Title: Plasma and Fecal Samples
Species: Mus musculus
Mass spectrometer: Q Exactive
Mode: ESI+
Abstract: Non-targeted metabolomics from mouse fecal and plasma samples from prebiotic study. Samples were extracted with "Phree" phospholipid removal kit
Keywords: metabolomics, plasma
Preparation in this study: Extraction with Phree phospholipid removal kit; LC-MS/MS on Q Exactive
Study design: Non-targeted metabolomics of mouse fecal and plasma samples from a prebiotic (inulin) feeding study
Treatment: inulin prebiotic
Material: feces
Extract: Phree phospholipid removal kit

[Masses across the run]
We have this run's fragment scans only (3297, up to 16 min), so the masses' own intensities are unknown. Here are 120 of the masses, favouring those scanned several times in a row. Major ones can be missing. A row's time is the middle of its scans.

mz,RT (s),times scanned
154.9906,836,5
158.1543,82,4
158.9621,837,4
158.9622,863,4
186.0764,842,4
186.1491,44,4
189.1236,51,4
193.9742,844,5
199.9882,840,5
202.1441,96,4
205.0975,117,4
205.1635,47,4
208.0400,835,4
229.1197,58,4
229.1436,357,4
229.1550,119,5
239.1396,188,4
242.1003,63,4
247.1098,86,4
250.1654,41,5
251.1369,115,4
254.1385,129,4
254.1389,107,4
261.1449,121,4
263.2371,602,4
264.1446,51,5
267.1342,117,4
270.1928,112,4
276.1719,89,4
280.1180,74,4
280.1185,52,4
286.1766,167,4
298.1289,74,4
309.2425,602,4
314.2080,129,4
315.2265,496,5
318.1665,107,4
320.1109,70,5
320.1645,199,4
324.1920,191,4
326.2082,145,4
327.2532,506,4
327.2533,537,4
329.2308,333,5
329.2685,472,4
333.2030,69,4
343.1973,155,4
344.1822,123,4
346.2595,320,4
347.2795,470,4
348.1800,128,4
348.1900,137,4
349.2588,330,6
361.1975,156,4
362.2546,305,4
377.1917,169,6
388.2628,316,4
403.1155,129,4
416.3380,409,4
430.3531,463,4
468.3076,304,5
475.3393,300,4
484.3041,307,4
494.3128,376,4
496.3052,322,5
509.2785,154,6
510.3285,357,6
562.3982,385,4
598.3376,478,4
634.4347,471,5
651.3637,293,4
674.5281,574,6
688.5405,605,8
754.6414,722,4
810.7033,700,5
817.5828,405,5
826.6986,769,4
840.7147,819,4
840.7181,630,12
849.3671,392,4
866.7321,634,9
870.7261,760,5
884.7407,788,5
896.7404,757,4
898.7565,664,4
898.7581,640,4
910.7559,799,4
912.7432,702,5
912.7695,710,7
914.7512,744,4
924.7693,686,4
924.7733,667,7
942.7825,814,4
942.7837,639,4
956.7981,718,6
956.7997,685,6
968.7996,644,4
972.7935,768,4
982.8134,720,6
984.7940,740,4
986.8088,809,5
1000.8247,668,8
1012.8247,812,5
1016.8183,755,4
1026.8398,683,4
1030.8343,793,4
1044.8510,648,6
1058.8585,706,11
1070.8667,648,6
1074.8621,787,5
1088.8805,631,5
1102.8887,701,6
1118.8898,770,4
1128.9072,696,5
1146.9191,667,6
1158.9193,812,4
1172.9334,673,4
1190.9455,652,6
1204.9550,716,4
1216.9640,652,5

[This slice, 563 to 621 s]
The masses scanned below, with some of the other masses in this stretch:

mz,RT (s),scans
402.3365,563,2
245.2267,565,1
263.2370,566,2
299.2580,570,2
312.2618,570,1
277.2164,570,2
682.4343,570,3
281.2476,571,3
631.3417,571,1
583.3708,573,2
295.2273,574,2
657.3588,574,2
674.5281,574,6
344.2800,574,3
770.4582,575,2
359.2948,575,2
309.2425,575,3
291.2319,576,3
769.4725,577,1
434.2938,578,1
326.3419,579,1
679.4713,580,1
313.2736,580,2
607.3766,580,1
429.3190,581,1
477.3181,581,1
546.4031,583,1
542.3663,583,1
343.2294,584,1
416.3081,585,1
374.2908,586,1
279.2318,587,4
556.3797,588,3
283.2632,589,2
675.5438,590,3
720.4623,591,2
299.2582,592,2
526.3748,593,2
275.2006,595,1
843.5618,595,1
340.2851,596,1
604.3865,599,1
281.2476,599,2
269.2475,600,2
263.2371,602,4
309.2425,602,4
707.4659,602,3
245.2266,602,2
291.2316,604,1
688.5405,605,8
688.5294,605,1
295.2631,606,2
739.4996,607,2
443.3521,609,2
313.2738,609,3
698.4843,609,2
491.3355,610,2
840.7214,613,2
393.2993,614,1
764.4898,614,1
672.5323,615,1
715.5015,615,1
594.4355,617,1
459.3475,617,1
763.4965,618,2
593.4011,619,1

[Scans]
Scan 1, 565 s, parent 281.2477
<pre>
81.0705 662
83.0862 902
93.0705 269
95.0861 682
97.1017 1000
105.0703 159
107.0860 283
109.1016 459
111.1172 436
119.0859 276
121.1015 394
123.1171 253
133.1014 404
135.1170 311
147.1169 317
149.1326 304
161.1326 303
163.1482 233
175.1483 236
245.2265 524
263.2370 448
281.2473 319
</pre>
Composition C18H33O2+; not identified further. (p = 1.00). Class: Fatty Acyls.
Peak assignments:
- m/z 81.0705 C6H9+
- m/z 83.0862 C6H11+
- m/z 93.0705 C7H9+
- m/z 95.0861 C7H11+
- m/z 97.1017 C7H13+
- m/z 105.0703 C8H9+
- m/z 107.0860 C8H11+
- m/z 109.1016 C8H13+
- m/z 111.1172 C8H15+
- m/z 119.0859 C9H11+
- m/z 121.1015 C9H13+
- m/z 123.1171 C9H15+
- m/z 133.1014 C10H13+
- m/z 135.1170 C10H15+
- m/z 147.1169 C11H15+
- m/z 149.1326 C11H17+
- m/z 163.1482 C12H19+
- m/z 245.2265 C18H29+ (loss of 2 H2O)
- m/z 263.2370 C18H31O+ (loss of H2O)
- m/z 281.2473 C18H33O2+ precursor

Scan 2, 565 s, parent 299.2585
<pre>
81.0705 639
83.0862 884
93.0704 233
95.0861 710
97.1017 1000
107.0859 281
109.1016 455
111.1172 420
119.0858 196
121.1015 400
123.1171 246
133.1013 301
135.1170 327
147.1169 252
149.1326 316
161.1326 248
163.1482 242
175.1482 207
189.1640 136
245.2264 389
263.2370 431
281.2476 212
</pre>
Composition C18H35O3+; not identified further. (p = 1.00).
Peak assignments:
- m/z 81.0705 C6H9+
- m/z 83.0862 C6H11+
- m/z 93.0704 C7H9+
- m/z 95.0861 C7H11+
- m/z 97.1017 C7H13+
- m/z 107.0859 C8H11+
- m/z 109.1016 C8H13+
- m/z 111.1172 C8H15+
- m/z 119.0858 C9H11+
- m/z 121.1015 C9H13+
- m/z 123.1171 C9H15+
- m/z 133.1013 C10H13+
- m/z 135.1170 C10H15+
- m/z 147.1169 C11H15+
- m/z 149.1326 C11H17+
- m/z 161.1326 C12H17+
- m/z 163.1482 C12H19+
- m/z 245.2264 C18H29+ (loss of 3 H2O)
- m/z 263.2370 C18H31O+ (loss of 2 H2O)
- m/z 281.2476 C18H33O2+ (loss of H2O)

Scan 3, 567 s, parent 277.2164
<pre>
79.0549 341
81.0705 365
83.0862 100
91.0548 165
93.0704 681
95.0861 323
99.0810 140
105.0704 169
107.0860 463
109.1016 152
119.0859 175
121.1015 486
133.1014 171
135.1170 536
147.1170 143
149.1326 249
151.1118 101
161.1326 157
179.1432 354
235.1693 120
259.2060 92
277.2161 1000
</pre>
Composition C18H29O2+; not identified further. (p = 1.00).
Peak assignments:
- m/z 79.0549 C6H7+
- m/z 81.0705 C6H9+
- m/z 83.0862 C6H11+
- m/z 91.0548 C7H7+
- m/z 93.0704 C7H9+
- m/z 95.0861 C7H11+
- m/z 99.0810 C6H11O+
- m/z 105.0704 C8H9+
- m/z 107.0860 C8H11+
- m/z 109.1016 C8H13+
- m/z 119.0859 C9H11+
- m/z 121.1015 C9H13+
- m/z 133.1014 C10H13+
- m/z 135.1170 C10H15+
- m/z 147.1170 C11H15+
- m/z 149.1326 C11H17+
- m/z 151.1118 C10H15O+
- m/z 161.1326 C12H17+
- m/z 179.1432 C12H19O+ (loss of C6H10O)
- m/z 235.1693 C15H23O2+ (loss of C3H6)
- m/z 259.2060 C18H27O+ (loss of H2O)
- m/z 277.2161 C18H29O2+ precursor

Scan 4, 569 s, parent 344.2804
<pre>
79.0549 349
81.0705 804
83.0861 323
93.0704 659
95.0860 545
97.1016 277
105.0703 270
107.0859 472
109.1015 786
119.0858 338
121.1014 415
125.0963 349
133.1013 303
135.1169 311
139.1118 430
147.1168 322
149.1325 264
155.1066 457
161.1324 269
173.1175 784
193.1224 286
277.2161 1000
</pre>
Composition C19H38NO4+; not identified further. (p = 1.00).
Peak assignments:
- m/z 79.0549 C6H7+
- m/z 81.0705 C6H9+
- m/z 83.0861 C6H11+
- m/z 93.0704 C7H9+
- m/z 95.0860 C7H11+
- m/z 97.1016 C7H13+
- m/z 105.0703 C8H9+
- m/z 107.0859 C8H11+
- m/z 109.1015 C8H13+
- m/z 119.0858 C9H11+
- m/z 121.1014 C9H13+
- m/z 125.0963 C8H13O+
- m/z 133.1013 C10H13+
- m/z 135.1169 C10H15+
- m/z 139.1118 C9H15O+
- m/z 147.1168 C11H15+
- m/z 149.1325 C11H17+
- m/z 155.1066 C9H15O2+
- m/z 161.1324 C12H17+
- m/z 173.1175 C9H17O3+
- m/z 277.2161 C18H29O2+

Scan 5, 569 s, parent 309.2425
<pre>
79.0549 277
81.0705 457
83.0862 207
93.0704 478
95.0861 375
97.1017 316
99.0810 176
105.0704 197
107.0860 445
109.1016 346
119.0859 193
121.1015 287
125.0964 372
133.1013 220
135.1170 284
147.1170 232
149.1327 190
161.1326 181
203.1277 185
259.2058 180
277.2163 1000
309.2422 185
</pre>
Composition C19H33O3+; not identified further. (p = 1.00).
Peak assignments:
- m/z 79.0549 C6H7+
- m/z 81.0705 C6H9+
- m/z 83.0862 C6H11+
- m/z 93.0704 C7H9+
- m/z 95.0861 C7H11+
- m/z 97.1017 C7H13+
- m/z 99.0810 C6H11O+
- m/z 105.0704 C8H9+
- m/z 107.0860 C8H11+
- m/z 109.1016 C8H13+
- m/z 119.0859 C9H11+
- m/z 121.1015 C9H13+
- m/z 125.0964 C8H13O+
- m/z 133.1013 C10H13+
- m/z 135.1170 C10H15+
- m/z 147.1170 C11H15+
- m/z 149.1327 C11H17+
- m/z 161.1326 C12H17+
- m/z 259.2058 C18H27O+
- m/z 277.2163 C18H29O2+ (loss of CH4O)
- m/z 309.2422 C19H33O3+ precursor

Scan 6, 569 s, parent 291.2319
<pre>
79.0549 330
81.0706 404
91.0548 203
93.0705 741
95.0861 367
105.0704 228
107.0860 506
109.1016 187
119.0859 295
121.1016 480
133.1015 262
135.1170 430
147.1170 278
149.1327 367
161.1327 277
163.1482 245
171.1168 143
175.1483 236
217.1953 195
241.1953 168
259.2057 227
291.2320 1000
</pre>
Composition C19H31O2+; not identified further. (p = 1.00).
Peak assignments:
- m/z 79.0549 C6H7+
- m/z 81.0706 C6H9+
- m/z 91.0548 C7H7+
- m/z 93.0705 C7H9+
- m/z 95.0861 C7H11+
- m/z 105.0704 C8H9+
- m/z 107.0860 C8H11+
- m/z 109.1016 C8H13+
- m/z 119.0859 C9H11+
- m/z 121.1016 C9H13+
- m/z 133.1015 C10H13+
- m/z 135.1170 C10H15+
- m/z 147.1170 C11H15+
- m/z 149.1327 C11H17+
- m/z 161.1327 C12H17+
- m/z 163.1482 C12H19+
- m/z 175.1483 C13H19+
- m/z 217.1953 C16H25+ (loss of C3H6O2)
- m/z 241.1953 C18H25+
- m/z 259.2057 C18H27O+ (loss of CH4O)
- m/z 291.2320 C19H31O2+ precursor

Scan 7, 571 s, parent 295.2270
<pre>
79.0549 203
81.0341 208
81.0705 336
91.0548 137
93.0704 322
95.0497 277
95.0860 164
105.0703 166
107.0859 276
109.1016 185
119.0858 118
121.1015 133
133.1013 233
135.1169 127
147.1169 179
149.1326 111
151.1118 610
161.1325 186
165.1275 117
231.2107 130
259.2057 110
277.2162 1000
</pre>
Composition C18H31O3+; not identified further. (p = 1.00).
Peak assignments:
- m/z 79.0549 C6H7+
- m/z 81.0341 C5H5O+
- m/z 81.0705 C6H9+
- m/z 91.0548 C7H7+
- m/z 93.0704 C7H9+
- m/z 95.0497 C6H7O+
- m/z 95.0860 C7H11+
- m/z 105.0703 C8H9+
- m/z 107.0859 C8H11+
- m/z 109.1016 C8H13+
- m/z 119.0858 C9H11+
- m/z 121.1015 C9H13+
- m/z 133.1013 C10H13+
- m/z 135.1169 C10H15+
- m/z 147.1169 C11H15+
- m/z 149.1326 C11H17+
- m/z 151.1118 C10H15O+
- m/z 161.1325 C12H17+
- m/z 165.1275 C11H17O+
- m/z 231.2107 C17H27+ (loss of CH2O2 + H2O)
- m/z 259.2057 C18H27O+ (loss of 2 H2O)
- m/z 277.2162 C18H29O2+ (loss of H2O)

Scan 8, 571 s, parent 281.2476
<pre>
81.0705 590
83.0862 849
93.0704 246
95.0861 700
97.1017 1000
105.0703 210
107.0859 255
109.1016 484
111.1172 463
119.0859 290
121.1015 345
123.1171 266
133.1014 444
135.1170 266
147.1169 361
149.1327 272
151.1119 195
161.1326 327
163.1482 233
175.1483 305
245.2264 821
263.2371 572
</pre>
Composition C18H33O2+; not identified further. (p = 1.00). Class: Fatty Acyls.
Peak assignments:
- m/z 81.0705 C6H9+
- m/z 83.0862 C6H11+
- m/z 93.0704 C7H9+
- m/z 95.0861 C7H11+
- m/z 97.1017 C7H13+
- m/z 105.0703 C8H9+
- m/z 107.0859 C8H11+
- m/z 109.1016 C8H13+
- m/z 111.1172 C8H15+
- m/z 119.0859 C9H11+
- m/z 121.1015 C9H13+
- m/z 123.1171 C9H15+
- m/z 133.1014 C10H13+
- m/z 135.1170 C10H15+
- m/z 147.1169 C11H15+
- m/z 149.1327 C11H17+
- m/z 151.1119 C10H15O+
- m/z 163.1482 C12H19+
- m/z 245.2264 C18H29+ (loss of 2 H2O)
- m/z 263.2371 C18H31O+ (loss of H2O)

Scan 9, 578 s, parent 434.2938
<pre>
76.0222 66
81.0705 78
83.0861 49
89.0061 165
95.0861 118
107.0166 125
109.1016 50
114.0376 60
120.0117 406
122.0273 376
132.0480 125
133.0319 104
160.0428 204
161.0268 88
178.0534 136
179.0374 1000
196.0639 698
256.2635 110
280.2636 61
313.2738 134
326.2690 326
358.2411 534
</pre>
Tentatively CCCCCCCCCCCCCCCC(=O)NC(CSCC(O)CO)C(=O)O or a related isomer (C22H43NO5S, [M+H]+). (p = 0.50).
Peak assignments:
- m/z 76.0222 C2H6NS+
- m/z 81.0705 C6H9+
- m/z 83.0861 C6H11+
- m/z 89.0061 C3H5OS+
- m/z 95.0861 C7H11+
- m/z 107.0166 C3H7O2S+
- m/z 109.1016 C8H13+
- m/z 114.0376 C5H8NS+
- m/z 120.0117 C3H6NO2S+
- m/z 122.0273 C3H8NO2S+
- m/z 132.0480 C5H10NOS+
- m/z 133.0319 C5H9O2S+
- m/z 160.0428 C6H10NO2S+
- m/z 161.0268 C6H9O3S+
- m/z 178.0534 C6H12NO3S+
- m/z 179.0374 C6H11O4S+
- m/z 196.0639 C6H14NO4S+
- m/z 256.2635 C16H34NO+
- m/z 280.2636 C18H34NO+
- m/z 313.2738 C19H37O3+
- m/z 326.2690 C19H36NO3+
- m/z 358.2411 C19H36NO3S+ (loss of C3H8O2)

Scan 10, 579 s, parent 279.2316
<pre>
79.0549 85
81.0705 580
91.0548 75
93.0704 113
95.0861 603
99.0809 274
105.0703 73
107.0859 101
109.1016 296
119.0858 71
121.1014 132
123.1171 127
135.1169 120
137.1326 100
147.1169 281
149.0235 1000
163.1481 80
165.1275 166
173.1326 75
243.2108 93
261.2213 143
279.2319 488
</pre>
Composition C18H31O2+; not identified further. (p = 1.00). Class: Fatty Acyls.
Peak assignments:
- m/z 79.0549 C6H7+
- m/z 81.0705 C6H9+
- m/z 91.0548 C7H7+
- m/z 93.0704 C7H9+
- m/z 95.0861 C7H11+
- m/z 99.0809 C6H11O+
- m/z 105.0703 C8H9+
- m/z 107.0859 C8H11+
- m/z 109.1016 C8H13+
- m/z 119.0858 C9H11+
- m/z 121.1014 C9H13+
- m/z 123.1171 C9H15+
- m/z 135.1169 C10H15+
- m/z 137.1326 C10H17+
- m/z 147.1169 C11H15+
- m/z 163.1481 C12H19+
- m/z 165.1275 C11H17O+
- m/z 243.2108 C18H27+ (loss of 2 H2O)
- m/z 261.2213 C18H29O+ (loss of H2O)
- m/z 279.2319 C18H31O2+ precursor

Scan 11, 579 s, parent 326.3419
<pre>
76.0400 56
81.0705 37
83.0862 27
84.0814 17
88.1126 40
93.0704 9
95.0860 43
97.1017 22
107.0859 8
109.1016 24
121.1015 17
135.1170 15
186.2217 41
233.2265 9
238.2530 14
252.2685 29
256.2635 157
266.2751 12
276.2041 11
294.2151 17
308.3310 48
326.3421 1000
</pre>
Ion C21H44NO+, likely [M+H]+ of C21H43NO; structure open. (p = 0.84).
Peak assignments:
- m/z 81.0705 C6H9+
- m/z 83.0862 C6H11+
- m/z 84.0814 C5H10N+
- m/z 88.1126 C5H14N+
- m/z 93.0704 C7H9+
- m/z 95.0860 C7H11+
- m/z 97.1017 C7H13+
- m/z 107.0859 C8H11+
- m/z 109.1016 C8H13+
- m/z 121.1015 C9H13+
- m/z 135.1170 C10H15+
- m/z 186.2217 C12H28N+
- m/z 238.2530 C16H32N+ (loss of C5H12O)
- m/z 252.2685 C17H34N+ (loss of C4H10O)
- m/z 256.2635 C16H34NO+ (loss of C5H10)
- m/z 308.3310 C21H42N+ (loss of H2O)
- m/z 326.3421 C21H44NO+ precursor

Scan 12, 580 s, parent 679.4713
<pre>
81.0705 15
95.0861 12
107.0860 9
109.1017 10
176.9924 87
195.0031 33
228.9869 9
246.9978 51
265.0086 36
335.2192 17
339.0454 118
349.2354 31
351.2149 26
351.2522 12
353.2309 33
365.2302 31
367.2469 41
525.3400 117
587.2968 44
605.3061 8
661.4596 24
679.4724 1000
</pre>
Precursor loses H2O to 661.4596. Small ions: 109.1017 C8H13+, 107.0860 C8H11+, 95.0861 C7H11+, 81.0705 C6H9+. Formula: undetermined. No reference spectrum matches.

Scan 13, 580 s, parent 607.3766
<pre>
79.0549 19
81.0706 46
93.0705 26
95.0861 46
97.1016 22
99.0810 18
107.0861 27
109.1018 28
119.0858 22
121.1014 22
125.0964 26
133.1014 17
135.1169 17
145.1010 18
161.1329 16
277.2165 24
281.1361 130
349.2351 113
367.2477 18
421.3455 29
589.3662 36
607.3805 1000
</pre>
Precursor loses H2O to 589.3662. Small ions: 161.1329 C12H17+, 145.1010 C11H13+, 135.1169 C10H15+, 133.1014 C10H13+, 125.0964 C8H13O+, 121.1014 C9H13+, 119.0858 C9H11+, 109.1018 C8H13+, 107.0861 C8H11+, 99.0810 C6H11O+, 97.1016 C7H13+, 95.0861 C7H11+, 93.0705 C7H9+, 81.0706 C6H9+, 79.0549 C6H7+. Formula: undetermined. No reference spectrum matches.

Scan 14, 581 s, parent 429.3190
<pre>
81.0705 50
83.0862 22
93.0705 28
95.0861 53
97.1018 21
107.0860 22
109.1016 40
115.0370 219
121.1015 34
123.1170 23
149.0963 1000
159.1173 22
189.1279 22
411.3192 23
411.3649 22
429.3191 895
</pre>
Ion C22H46NaO6+, likely [M+Na]+ of C22H46O6; structure open. (p = 0.71).
Peak assignments:
- m/z 81.0705 C6H9+
- m/z 95.0861 C7H11+
- m/z 115.0370 C3H8NaO3+
- m/z 149.0963 C10H13O+
- m/z 429.3191 C22H46NaO6+ precursor

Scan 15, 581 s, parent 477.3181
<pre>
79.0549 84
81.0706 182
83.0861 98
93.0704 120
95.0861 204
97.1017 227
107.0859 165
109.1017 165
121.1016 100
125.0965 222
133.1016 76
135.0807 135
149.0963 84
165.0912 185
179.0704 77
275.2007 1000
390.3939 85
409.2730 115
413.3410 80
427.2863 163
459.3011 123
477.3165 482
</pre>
Small ions: 133.1016 C10H13+, 125.0965 C8H13O+, 121.1016 C9H13+, 109.1017 C8H13+, 107.0859 C8H11+, 97.1017 C7H13+, 95.0861 C7H11+, 93.0704 C7H9+, 83.0861 C6H11+, 81.0706 C6H9+, 79.0549 C6H7+. Tentative formulas, best first: C26H46NaO6+ 0.15. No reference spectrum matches.

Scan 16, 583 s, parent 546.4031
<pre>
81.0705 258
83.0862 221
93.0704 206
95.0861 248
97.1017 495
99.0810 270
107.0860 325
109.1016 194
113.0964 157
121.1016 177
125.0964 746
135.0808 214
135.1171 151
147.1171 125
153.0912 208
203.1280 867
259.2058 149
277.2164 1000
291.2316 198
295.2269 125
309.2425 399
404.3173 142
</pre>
Ion C29H56NO8+, likely [M+NH4]+ of C29H52O8; structure open. A better scan would help confirm this. (p = 0.71).
Possible structures for C29H52O8 [M+NH4]+ (probability):
- CCCCCCCCCc1ccc(OCCOCCOCCOCCOCCOCCOCCO)cc1 0.14
- CCCCCCC(C)(C)c1ccc(OCCOCCOCCOCCOCCOCCOCCO)cc1 0.11
- not listed 0.75
Peak assignments:
- m/z 81.0705 C6H9+
- m/z 83.0862 C6H11+
- m/z 93.0704 C7H9+
- m/z 95.0861 C7H11+
- m/z 97.1017 C7H13+
- m/z 99.0810 C6H11O+
- m/z 107.0860 C8H11+
- m/z 109.1016 C8H13+
- m/z 113.0964 C7H13O+
- m/z 121.1016 C9H13+
- m/z 125.0964 C8H13O+
- m/z 135.0808 C9H11O+
- m/z 135.1171 C10H15+
- m/z 147.1171 C11H15+
- m/z 153.0912 C9H13O2+
- m/z 203.1280 C10H19O4+
- m/z 259.2058 C18H27O+
- m/z 277.2164 C18H29O2+
- m/z 291.2316 C19H31O2+
- m/z 295.2269 C18H31O3+
- m/z 309.2425 C19H33O3+

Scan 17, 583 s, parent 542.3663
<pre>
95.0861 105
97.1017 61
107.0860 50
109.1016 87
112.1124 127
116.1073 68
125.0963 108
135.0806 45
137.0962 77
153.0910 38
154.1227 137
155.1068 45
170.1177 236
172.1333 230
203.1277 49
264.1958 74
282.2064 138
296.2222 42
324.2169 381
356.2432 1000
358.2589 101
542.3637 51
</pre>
Small ions: 116.1073 C6H14NO+, 112.1124 C7H14N+, 109.1016 C8H13+, 97.1017 C7H13+, 95.0861 C7H11+. Tentative formulas, best first: C29H52NO8+ 0.21. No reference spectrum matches.

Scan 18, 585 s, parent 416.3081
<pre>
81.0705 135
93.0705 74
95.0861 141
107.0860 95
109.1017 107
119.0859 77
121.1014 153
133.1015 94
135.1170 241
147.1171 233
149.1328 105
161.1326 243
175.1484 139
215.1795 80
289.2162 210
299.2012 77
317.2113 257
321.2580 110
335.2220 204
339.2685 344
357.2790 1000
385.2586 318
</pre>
Small ions: 161.1326 C12H17+, 149.1328 C11H17+, 147.1171 C11H15+, 135.1170 C10H15+, 133.1015 C10H13+, 121.1014 C9H13+, 119.0859 C9H11+, 109.1017 C8H13+, 107.0860 C8H11+, 95.0861 C7H11+, 93.0705 C7H9+, 81.0705 C6H9+. Formula: undetermined. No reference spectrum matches.

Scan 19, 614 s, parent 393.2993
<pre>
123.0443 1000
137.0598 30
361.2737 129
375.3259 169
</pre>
Ion C24H41O4+, likely [M+H]+ of C24H40O4; structure open. (p = 0.92).
Possible structures for C24H40O4 [M+H]+ (probability):
- COC(=O)CCCCCCCCCCCCCCCCc1cc(O)cc(O)c1 (in silico) 0.13
- not listed 0.87
Peak assignments:
- m/z 123.0443 C7H7O2+
- m/z 361.2737 C23H37O3+ (loss of CH4O)

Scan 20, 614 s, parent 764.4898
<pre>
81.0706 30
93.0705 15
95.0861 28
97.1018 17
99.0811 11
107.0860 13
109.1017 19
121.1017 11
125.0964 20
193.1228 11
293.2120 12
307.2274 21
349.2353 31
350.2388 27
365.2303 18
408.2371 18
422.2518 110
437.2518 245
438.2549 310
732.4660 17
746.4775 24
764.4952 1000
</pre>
Small ions: 109.1017 C8H13+, 97.1018 C7H13+, 95.0861 C7H11+, 81.0706 C6H9+. Formula: undetermined. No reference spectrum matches.

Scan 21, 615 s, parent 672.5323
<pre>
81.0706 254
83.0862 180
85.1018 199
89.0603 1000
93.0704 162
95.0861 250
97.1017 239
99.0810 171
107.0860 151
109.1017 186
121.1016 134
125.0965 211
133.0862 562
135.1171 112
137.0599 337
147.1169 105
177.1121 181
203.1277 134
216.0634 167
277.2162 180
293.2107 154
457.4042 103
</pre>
Small ions: 147.1169 C11H15+, 135.1171 C10H15+, 125.0965 C8H13O+, 121.1016 C9H13+, 109.1017 C8H13+, 107.0860 C8H11+, 99.0810 C6H11O+, 97.1017 C7H13+, 95.0861 C7H11+, 93.0704 C7H9+, 89.0603 C4H9O2+, 85.1018 C6H13+, 83.0862 C6H11+, 81.0706 C6H9+. Commonly read as 89.0603 (polyethylene glycol unit), though other structures fit. Formula: undetermined. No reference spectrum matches.

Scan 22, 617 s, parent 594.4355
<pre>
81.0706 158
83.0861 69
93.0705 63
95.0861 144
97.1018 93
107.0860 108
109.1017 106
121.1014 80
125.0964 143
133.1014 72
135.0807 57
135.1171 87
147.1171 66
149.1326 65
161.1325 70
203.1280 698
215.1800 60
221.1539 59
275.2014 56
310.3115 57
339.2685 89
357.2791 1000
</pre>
Ion C34H60NO7+, likely [M+NH4]+ of C34H56O7; structure open. (p = 0.99).
Possible structures for C34H56O7 [M+NH4]+ (probability):
- CC(CCC(=O)O)C1CCC2C3C(O)CC4CC(OC(=O)CCCCCCCCC(=O)O)CCC4(C)C3CCC12C (in silico) 0.04
- CC(CCC(=O)O)C1CCC2C3CCC4CC(OC(=O)CCCCCCCCC(=O)O)CCC4(C)C3CC(O)C12C (in silico) 0.03
- COC(=O)CCCCCCCC(=O)OC1CCC2(C)C(C1)CC(O)C1C2CCC2(C)C(C(C)CCC(=O)O)CCC12 (in silico) 0.03
- not listed 0.90
Peak assignments:
- m/z 81.0706 C6H9+
- m/z 83.0861 C6H11+
- m/z 93.0705 C7H9+
- m/z 95.0861 C7H11+
- m/z 97.1018 C7H13+
- m/z 107.0860 C8H11+
- m/z 109.1017 C8H13+
- m/z 121.1014 C9H13+
- m/z 125.0964 C8H13O+
- m/z 133.1014 C10H13+
- m/z 135.0807 C9H11O+
- m/z 135.1171 C10H15+
- m/z 147.1171 C11H15+
- m/z 149.1326 C11H17+
- m/z 161.1325 C12H17+
- m/z 203.1280 C10H19O4+
- m/z 215.1800 C16H23+
- m/z 221.1539 C14H21O2+
- m/z 275.2014 C18H27O2+
- m/z 310.3115 C20H40NO+
- m/z 357.2791 C24H37O2+

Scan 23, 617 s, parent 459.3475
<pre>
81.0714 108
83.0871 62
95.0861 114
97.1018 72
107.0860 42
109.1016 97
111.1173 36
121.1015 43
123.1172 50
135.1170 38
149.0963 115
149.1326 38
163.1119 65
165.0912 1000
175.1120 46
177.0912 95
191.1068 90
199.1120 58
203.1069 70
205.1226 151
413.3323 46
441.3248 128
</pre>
Ion C29H47O4+, likely [M+H]+ of C29H46O4; structure open. (p = 0.73).
Possible structures for C29H46O4 [M+H]+ (probability):
- CC(=CCCC(C)CCCC(C)CCCC1(C)CCc2c(C)c(O)c(C)c(C)c2O1)C(=O)O (in silico) 0.14
- Cc1c(C)c2c(c(C=O)c1O)CCC(C)(C(=O)CCC(C)CCCC(C)CCCC(C)C)O2 0.10
- not listed 0.76
Peak assignments:
- m/z 95.0861 C7H11+
- m/z 97.1018 C7H13+
- m/z 107.0860 C8H11+
- m/z 109.1016 C8H13+
- m/z 121.1015 C9H13+
- m/z 123.1172 C9H15+
- m/z 149.0963 C10H13O+
- m/z 163.1119 C11H15O+
- m/z 165.0912 C10H13O2+
- m/z 175.1120 C12H15O+
- m/z 177.0912 C11H13O2+
- m/z 191.1068 C12H15O2+
- m/z 199.1120 C14H15O+
- m/z 203.1069 C13H15O2+
- m/z 205.1226 C13H17O2+

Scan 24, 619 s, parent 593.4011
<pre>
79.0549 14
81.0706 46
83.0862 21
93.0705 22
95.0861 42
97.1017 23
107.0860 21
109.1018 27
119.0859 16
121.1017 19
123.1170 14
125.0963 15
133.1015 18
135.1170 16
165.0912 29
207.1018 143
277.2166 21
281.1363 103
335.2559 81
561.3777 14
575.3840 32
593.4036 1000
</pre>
Precursor loses CH4O to 561.3777. Small ions: 135.1170 C10H15+, 133.1015 C10H13+, 123.1170 C9H15+, 121.1017 C9H13+, 119.0859 C9H11+, 109.1018 C8H13+, 107.0860 C8H11+, 97.1017 C7H13+, 95.0861 C7H11+, 93.0705 C7H9+, 83.0862 C6H11+, 81.0706 C6H9+, 79.0549 C6H7+. Tentative formulas, best first: C29H57N2O10+ 0.17. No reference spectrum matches.

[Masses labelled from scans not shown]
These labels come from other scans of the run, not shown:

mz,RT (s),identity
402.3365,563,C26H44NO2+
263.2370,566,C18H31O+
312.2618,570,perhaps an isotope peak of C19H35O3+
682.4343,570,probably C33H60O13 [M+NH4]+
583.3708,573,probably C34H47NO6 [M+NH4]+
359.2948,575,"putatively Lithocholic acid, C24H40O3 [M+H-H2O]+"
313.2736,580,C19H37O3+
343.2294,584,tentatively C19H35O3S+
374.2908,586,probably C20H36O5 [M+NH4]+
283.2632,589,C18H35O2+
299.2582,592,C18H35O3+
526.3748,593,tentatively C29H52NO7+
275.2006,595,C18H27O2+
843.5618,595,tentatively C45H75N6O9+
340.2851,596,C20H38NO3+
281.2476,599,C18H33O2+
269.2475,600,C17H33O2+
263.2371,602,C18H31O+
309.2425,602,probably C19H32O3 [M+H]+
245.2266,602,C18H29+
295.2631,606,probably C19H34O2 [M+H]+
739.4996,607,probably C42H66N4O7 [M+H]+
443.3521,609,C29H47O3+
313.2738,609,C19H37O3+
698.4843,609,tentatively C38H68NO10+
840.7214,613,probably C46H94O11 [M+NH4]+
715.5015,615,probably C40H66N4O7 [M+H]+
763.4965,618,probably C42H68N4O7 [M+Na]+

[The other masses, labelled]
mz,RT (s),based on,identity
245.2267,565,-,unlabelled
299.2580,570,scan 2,C18H35O3+
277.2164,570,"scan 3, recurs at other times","C18H29O2+ (perhaps background, or a peak's tail)"
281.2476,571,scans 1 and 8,C18H33O2+
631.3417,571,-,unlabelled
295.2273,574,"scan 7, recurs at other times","C18H31O3+ (perhaps background, or a peak's tail)"
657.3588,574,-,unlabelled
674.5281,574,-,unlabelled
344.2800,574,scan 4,C19H38NO4+
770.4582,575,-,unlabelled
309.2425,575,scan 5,C19H33O3+
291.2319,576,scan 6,C19H31O2+
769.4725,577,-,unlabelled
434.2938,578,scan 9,"tentatively CCCCCCCCCCCCCCCC(=O)NC(CSCC(O)CO)C(=O)O or an isomer, C22H43NO5S [M+H]+"
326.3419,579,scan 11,probably C21H43NO [M+H]+
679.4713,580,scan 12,unlabelled
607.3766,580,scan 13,unlabelled
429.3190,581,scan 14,probably C22H46O6 [M+Na]+
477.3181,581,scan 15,unlabelled
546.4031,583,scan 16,probably C29H52O8 [M+NH4]+
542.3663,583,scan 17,unlabelled
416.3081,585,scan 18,unlabelled
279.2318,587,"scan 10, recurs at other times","C18H31O2+ (perhaps background, or a peak's tail)"
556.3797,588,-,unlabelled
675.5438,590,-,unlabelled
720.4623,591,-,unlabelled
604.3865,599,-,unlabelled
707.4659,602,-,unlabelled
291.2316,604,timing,probably [M+H-H2O]+ of the molecule that gives 309.2425 (C19H32O3)
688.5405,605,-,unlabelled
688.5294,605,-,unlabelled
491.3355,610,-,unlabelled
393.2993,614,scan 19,probably C24H40O4 [M+H]+
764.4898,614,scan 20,unlabelled
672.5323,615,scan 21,unlabelled
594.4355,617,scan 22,probably C34H56O7 [M+NH4]+
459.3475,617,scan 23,probably C29H46O4 [M+H]+
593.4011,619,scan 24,unlabelled

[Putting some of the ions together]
- At 602 s, 2 masses probably come from one molecule, C19H32O3: 309.2425 [M+H]+ and 291.2316 [M+H-H2O]+.